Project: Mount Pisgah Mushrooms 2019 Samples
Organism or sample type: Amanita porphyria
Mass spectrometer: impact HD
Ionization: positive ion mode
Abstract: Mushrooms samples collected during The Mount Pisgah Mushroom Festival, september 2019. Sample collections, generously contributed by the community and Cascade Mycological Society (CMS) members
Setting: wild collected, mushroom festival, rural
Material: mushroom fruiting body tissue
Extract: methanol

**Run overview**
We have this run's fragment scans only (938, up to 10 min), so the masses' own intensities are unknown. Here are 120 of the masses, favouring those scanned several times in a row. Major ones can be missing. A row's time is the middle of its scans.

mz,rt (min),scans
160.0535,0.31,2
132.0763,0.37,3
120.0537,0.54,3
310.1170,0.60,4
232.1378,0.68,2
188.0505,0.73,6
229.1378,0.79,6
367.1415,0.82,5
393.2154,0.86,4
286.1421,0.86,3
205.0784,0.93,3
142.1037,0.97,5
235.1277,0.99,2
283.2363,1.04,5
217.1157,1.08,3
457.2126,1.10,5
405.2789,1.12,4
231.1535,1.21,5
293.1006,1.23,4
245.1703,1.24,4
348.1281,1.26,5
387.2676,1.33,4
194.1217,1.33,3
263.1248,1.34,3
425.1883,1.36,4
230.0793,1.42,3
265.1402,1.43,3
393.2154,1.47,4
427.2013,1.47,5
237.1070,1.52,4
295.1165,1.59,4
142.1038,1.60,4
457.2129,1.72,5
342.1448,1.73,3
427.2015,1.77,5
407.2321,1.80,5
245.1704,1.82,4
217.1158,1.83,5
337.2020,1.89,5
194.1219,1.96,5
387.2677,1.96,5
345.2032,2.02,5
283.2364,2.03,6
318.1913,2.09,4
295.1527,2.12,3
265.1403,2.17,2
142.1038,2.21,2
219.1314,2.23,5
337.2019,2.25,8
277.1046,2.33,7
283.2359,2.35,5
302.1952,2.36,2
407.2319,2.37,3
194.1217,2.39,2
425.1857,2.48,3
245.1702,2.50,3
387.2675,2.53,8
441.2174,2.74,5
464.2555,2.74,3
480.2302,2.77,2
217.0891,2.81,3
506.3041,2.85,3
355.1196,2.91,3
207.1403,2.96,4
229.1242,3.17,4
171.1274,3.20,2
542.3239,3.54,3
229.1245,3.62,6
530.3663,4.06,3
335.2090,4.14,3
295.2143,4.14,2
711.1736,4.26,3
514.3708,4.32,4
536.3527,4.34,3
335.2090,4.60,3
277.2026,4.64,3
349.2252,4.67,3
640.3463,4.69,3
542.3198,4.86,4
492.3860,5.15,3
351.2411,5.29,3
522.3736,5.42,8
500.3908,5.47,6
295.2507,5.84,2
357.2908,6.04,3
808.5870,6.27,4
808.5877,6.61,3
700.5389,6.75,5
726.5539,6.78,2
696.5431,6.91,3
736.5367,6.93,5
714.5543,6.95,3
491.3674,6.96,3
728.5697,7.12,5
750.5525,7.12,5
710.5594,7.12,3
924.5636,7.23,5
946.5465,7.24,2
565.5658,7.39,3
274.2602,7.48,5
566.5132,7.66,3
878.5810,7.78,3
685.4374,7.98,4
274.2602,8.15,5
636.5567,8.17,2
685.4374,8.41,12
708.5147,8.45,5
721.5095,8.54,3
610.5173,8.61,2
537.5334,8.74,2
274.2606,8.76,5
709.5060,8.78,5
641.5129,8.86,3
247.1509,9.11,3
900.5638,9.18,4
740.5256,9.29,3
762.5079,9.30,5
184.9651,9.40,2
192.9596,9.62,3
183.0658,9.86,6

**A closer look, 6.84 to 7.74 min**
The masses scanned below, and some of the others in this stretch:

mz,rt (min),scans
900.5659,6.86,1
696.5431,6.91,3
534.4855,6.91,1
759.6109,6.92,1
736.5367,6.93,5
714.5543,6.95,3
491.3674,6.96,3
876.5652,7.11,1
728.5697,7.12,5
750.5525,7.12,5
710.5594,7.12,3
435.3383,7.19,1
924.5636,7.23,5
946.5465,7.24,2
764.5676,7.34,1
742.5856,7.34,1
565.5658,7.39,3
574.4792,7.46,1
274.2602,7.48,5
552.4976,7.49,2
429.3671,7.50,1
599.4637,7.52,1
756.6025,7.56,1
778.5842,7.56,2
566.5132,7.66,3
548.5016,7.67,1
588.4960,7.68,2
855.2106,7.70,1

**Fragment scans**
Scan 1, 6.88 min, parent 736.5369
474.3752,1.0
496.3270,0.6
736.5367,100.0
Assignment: Tentative composition C40H75NNaO9+. Another ion of the same compound would help confirm this.

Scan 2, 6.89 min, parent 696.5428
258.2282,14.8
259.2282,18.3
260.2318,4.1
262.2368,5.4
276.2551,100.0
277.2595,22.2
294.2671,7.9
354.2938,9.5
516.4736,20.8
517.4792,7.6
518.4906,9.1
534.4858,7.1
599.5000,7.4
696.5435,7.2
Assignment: Tentative composition C40H74NO8+. Another ion of the same compound would help confirm this.

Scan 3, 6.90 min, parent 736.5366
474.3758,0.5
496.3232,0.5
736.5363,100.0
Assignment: Tentative composition C40H75NNaO9+. Another ion of the same compound would help confirm this.

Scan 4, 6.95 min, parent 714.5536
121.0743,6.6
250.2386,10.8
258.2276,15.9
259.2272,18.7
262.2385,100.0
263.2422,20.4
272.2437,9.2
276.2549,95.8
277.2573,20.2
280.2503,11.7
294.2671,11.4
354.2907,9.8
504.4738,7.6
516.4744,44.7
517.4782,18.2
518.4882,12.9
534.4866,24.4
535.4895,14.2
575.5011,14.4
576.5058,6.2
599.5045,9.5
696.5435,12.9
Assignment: Tentatively the lipid HexCer 34:2;O3 (C40H75NO9, [M+H]+).
Peak assignments: 696.5435 C40H74NO8+ (loss of H2O); 599.5045 C39H67O4+; 575.5011 C37H67O4+; 535.4895 C38H63O+; 534.4866 C34H64NO3+; 262.2385 C14H32NO3+; 259.2272 C15H31O3+

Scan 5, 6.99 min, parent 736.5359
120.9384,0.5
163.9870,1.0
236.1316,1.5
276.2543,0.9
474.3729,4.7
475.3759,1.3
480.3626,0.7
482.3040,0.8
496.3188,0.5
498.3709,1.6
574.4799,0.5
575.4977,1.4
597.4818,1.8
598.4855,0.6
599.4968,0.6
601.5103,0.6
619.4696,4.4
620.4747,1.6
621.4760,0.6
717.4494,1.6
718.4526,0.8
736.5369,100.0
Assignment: Comes out with scan 4, and the two masses fit one molecule, C40H75NO9, as [M+H]+ there and [M+Na]+ here. The ion is then C40H75NNaO9+.

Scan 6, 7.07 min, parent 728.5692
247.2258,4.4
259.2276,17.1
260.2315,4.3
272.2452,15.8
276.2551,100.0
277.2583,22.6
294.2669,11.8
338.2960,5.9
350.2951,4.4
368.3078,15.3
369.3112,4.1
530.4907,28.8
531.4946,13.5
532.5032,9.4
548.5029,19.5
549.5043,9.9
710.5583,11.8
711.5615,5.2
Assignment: Tentative composition C41H78NO9+. A better scan would help confirm this.

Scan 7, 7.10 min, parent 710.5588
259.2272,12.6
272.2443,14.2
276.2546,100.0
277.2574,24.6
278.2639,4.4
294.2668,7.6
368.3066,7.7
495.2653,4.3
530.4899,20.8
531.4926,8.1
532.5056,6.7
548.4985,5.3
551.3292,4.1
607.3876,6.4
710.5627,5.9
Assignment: Probably HexCer 35:3;O2, C41H75NO8, as [M+H]+. A better scan would help confirm this.
Peak assignments: 710.5627 C41H76NO8+ (precursor); 276.2546 C15H34NO3+; 259.2272 C15H31O3+

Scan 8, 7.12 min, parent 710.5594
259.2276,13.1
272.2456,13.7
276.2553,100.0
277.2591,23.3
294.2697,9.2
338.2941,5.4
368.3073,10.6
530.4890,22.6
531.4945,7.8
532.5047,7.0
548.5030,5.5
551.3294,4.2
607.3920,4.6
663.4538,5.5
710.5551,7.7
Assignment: Tentative composition C41H76NO8+. A better scan would help confirm this.

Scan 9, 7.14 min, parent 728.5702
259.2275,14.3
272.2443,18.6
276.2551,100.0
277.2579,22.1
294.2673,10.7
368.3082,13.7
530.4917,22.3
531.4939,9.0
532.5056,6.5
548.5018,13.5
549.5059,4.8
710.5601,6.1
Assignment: Tentative composition C41H78NO9+. A better scan would help confirm this.

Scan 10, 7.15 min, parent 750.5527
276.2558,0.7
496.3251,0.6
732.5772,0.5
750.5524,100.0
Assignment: Tentative composition C41H77NNaO9+. A better scan would help confirm this.

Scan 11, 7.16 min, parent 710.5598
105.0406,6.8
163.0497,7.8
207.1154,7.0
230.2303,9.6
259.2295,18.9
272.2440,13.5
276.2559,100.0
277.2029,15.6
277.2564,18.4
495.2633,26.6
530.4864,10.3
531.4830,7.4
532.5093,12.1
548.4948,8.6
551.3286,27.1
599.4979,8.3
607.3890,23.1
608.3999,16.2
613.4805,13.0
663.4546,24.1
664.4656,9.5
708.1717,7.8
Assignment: Tentative composition C41H76NO8+. A better scan would help confirm this.

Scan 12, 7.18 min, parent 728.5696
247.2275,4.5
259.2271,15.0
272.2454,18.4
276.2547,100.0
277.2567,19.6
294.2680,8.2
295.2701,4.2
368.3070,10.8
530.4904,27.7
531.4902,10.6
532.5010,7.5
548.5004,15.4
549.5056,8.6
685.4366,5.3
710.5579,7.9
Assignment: Likely formula C41H77NO9 ([M+H]+, ion C41H78NO9+). A better scan would help confirm this.
Peak assignments: 710.5579 C41H76NO8+ (loss of H2O); 549.5056 C39H65O+; 531.4902 C39H63+; 368.3070 C26H40O+•; 276.2547 C15H34NO3+; 259.2271 C15H31O3+; 247.2275 C14H31O3+

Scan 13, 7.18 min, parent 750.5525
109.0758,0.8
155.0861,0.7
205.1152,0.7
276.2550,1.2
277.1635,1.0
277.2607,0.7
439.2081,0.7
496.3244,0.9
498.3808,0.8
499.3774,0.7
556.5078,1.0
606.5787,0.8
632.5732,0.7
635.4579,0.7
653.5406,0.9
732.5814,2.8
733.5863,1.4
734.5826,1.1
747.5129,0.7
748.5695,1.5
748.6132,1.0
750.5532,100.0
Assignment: Appears at about the same time as scan 12, and together they fit one molecule, C41H77NO9, as [M+H]+ there and [M+Na]+ here. Without that clue: Tentative composition C43H76NO9+. A better scan would help confirm this.

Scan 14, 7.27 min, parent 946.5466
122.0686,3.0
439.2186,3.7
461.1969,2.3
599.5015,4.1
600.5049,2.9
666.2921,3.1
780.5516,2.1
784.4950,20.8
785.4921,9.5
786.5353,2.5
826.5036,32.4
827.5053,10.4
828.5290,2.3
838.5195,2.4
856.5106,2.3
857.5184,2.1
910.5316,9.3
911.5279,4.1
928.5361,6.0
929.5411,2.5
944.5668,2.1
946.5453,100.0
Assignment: Precursor loses H2O to 928.5361, C6H10O5 to 784.4950.

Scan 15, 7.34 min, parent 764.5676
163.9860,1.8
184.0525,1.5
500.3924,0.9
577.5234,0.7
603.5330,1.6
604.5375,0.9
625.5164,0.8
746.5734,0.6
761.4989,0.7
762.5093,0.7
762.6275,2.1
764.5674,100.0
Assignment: Tentative composition C42H79NNaO9+. Another ion of the same compound would help confirm this.
Peak assignments: 764.5674 C42H79NNaO9+ (precursor); 577.5234 C40H67NO+•; 184.0525 C12H8O2+•

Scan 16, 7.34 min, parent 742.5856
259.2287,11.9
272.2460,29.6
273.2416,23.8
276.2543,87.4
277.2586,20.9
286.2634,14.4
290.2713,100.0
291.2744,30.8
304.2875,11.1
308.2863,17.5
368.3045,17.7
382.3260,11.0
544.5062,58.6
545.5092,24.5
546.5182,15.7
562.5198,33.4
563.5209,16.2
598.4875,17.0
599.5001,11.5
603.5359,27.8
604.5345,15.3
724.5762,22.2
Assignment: Tentative composition C42H80NO9+.
Peak assignments: 724.5762 C42H78NO8+ (loss of H2O); 603.5359 C39H71O4+; 599.5001 C39H67O4+; 562.5198 C36H68NO3+; 546.5182 C40H66+•; 276.2543 C15H34NO3+; 273.2416 C16H33O3+; 259.2287 C18H29N+•

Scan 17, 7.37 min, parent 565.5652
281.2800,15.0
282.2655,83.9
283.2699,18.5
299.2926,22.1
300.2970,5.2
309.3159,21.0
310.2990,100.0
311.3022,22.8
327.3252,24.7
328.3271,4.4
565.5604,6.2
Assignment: Ranked ion formulas (unconfirmed): C36H73N2O2+ 0.12.

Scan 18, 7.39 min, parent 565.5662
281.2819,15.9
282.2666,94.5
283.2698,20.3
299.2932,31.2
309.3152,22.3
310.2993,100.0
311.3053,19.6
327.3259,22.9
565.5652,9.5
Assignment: Ranked ion formulas (unconfirmed): C36H73N2O2+ 0.35.

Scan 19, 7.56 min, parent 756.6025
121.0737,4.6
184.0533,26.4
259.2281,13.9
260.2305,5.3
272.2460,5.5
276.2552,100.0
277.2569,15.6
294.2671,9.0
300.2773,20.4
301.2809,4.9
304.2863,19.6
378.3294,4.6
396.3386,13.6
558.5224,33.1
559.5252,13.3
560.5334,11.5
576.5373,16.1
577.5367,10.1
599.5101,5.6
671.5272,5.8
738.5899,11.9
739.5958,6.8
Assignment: Tentative composition C43H82NO9+. A better scan would help confirm this.

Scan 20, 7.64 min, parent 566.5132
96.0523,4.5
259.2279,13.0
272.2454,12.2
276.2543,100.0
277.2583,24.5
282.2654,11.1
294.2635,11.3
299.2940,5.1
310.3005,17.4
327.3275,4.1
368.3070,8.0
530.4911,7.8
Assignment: Ranked ion formulas (unconfirmed): C35H68NO4+ 0.26.

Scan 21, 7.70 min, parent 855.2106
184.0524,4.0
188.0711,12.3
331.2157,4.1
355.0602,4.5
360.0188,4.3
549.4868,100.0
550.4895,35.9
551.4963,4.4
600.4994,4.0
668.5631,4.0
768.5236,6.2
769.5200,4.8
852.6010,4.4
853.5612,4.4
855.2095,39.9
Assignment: Tentative composition C42H40NaO18+. A better scan would help confirm this. Some main peaks are unassigned, so the spectrum may be mixed.

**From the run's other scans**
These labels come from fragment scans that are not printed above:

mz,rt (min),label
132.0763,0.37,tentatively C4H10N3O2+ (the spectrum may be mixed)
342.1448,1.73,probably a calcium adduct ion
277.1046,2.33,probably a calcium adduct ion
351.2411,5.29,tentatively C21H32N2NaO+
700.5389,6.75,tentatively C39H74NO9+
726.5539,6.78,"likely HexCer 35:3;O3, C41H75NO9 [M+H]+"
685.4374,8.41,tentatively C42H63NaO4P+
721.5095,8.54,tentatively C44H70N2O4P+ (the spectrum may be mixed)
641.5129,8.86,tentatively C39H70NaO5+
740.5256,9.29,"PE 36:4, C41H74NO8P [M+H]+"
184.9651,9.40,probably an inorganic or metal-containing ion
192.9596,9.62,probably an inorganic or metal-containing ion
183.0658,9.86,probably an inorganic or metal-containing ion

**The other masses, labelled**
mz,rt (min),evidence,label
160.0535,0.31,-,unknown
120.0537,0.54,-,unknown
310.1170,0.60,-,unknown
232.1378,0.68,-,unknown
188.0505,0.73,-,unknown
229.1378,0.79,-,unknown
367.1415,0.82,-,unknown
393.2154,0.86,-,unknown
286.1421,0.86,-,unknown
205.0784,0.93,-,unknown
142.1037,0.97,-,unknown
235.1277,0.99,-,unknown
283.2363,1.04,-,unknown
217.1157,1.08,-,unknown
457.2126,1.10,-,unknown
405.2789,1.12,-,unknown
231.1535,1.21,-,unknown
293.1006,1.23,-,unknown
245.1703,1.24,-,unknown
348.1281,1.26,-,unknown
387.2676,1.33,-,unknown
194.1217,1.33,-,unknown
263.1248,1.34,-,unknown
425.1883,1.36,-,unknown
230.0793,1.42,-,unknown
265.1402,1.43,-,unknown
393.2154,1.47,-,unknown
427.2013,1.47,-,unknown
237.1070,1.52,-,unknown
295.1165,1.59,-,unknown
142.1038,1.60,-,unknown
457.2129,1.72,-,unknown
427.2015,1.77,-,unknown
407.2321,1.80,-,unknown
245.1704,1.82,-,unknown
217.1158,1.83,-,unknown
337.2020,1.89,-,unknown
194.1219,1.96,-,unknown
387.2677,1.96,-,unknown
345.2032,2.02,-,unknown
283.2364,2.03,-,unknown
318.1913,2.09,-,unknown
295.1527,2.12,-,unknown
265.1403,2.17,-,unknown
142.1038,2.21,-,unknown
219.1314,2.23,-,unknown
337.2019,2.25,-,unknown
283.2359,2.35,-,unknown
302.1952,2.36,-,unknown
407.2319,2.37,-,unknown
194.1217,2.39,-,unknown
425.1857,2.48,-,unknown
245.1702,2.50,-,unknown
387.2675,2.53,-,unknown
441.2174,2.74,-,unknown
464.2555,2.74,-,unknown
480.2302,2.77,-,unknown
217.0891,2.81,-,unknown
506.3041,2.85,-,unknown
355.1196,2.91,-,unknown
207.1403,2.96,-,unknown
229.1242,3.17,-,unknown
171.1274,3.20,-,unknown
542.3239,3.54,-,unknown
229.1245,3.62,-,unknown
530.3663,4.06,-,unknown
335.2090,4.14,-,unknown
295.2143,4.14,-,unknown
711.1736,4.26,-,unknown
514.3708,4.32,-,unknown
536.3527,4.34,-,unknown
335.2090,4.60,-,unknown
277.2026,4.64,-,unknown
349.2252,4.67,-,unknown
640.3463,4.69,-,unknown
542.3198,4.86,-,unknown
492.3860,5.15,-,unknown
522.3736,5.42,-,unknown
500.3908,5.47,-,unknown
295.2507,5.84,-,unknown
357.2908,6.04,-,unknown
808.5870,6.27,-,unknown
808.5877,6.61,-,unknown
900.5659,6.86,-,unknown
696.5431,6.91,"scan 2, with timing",probably [M+H-H2O]+ of the molecule that gives 714.5543 (tentatively HexCer 34:2;O3)
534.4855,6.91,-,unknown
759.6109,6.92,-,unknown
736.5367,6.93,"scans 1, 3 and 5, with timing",probably [M+Na]+ of the molecule that gives 714.5543 (tentatively HexCer 34:2;O3)
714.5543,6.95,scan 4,"tentatively HexCer 34:2;O3, C40H75NO9 [M+H]+"
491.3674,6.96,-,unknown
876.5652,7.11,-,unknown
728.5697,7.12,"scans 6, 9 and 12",probably C41H77NO9 [M+H]+
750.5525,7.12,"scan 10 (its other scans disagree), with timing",probably [M+Na]+ of the molecule that gives 728.5697 (C41H77NO9)
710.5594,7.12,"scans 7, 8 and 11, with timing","likely HexCer 35:3;O2, C41H75NO8 [M+H]+, though it may just be [M+H-H2O]+ of the molecule that gives 728.5697 (C41H77NO9)"
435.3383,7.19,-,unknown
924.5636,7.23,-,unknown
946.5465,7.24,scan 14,unknown
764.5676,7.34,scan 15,tentatively C42H79NNaO9+
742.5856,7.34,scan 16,tentatively C42H80NO9+
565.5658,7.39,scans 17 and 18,unknown
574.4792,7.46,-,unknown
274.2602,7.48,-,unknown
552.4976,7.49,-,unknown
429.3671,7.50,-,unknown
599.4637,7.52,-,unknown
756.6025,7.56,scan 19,tentatively C43H82NO9+
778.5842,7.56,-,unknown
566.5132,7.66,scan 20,unknown
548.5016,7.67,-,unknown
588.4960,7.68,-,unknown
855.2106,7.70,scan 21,tentatively C42H40NaO18+ (the spectrum may be mixed)
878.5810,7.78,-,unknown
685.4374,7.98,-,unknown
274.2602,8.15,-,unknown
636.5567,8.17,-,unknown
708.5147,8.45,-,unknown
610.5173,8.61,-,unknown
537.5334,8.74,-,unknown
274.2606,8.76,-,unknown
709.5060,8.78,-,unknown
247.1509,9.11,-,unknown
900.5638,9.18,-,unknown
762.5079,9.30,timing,probably [M+Na]+ of the molecule that gives 740.5256 (PE 36:4)

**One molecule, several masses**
- At 6.95 min, 3 masses probably come from one molecule, tentatively HexCer 34:2;O3 (C40H75NO9): 714.5543 [M+H]+, 736.5367 [M+Na]+ and 696.5431 [M+H-H2O]+.
- At 7.12 min, 2 masses probably come from one molecule, C41H77NO9: 728.5697 [M+H]+ and 750.5525 [M+Na]+.
- At 9.29 min, 2 masses probably come from one molecule, PE 36:4 (C41H74NO8P): 740.5256 [M+H]+ and 762.5079 [M+Na]+.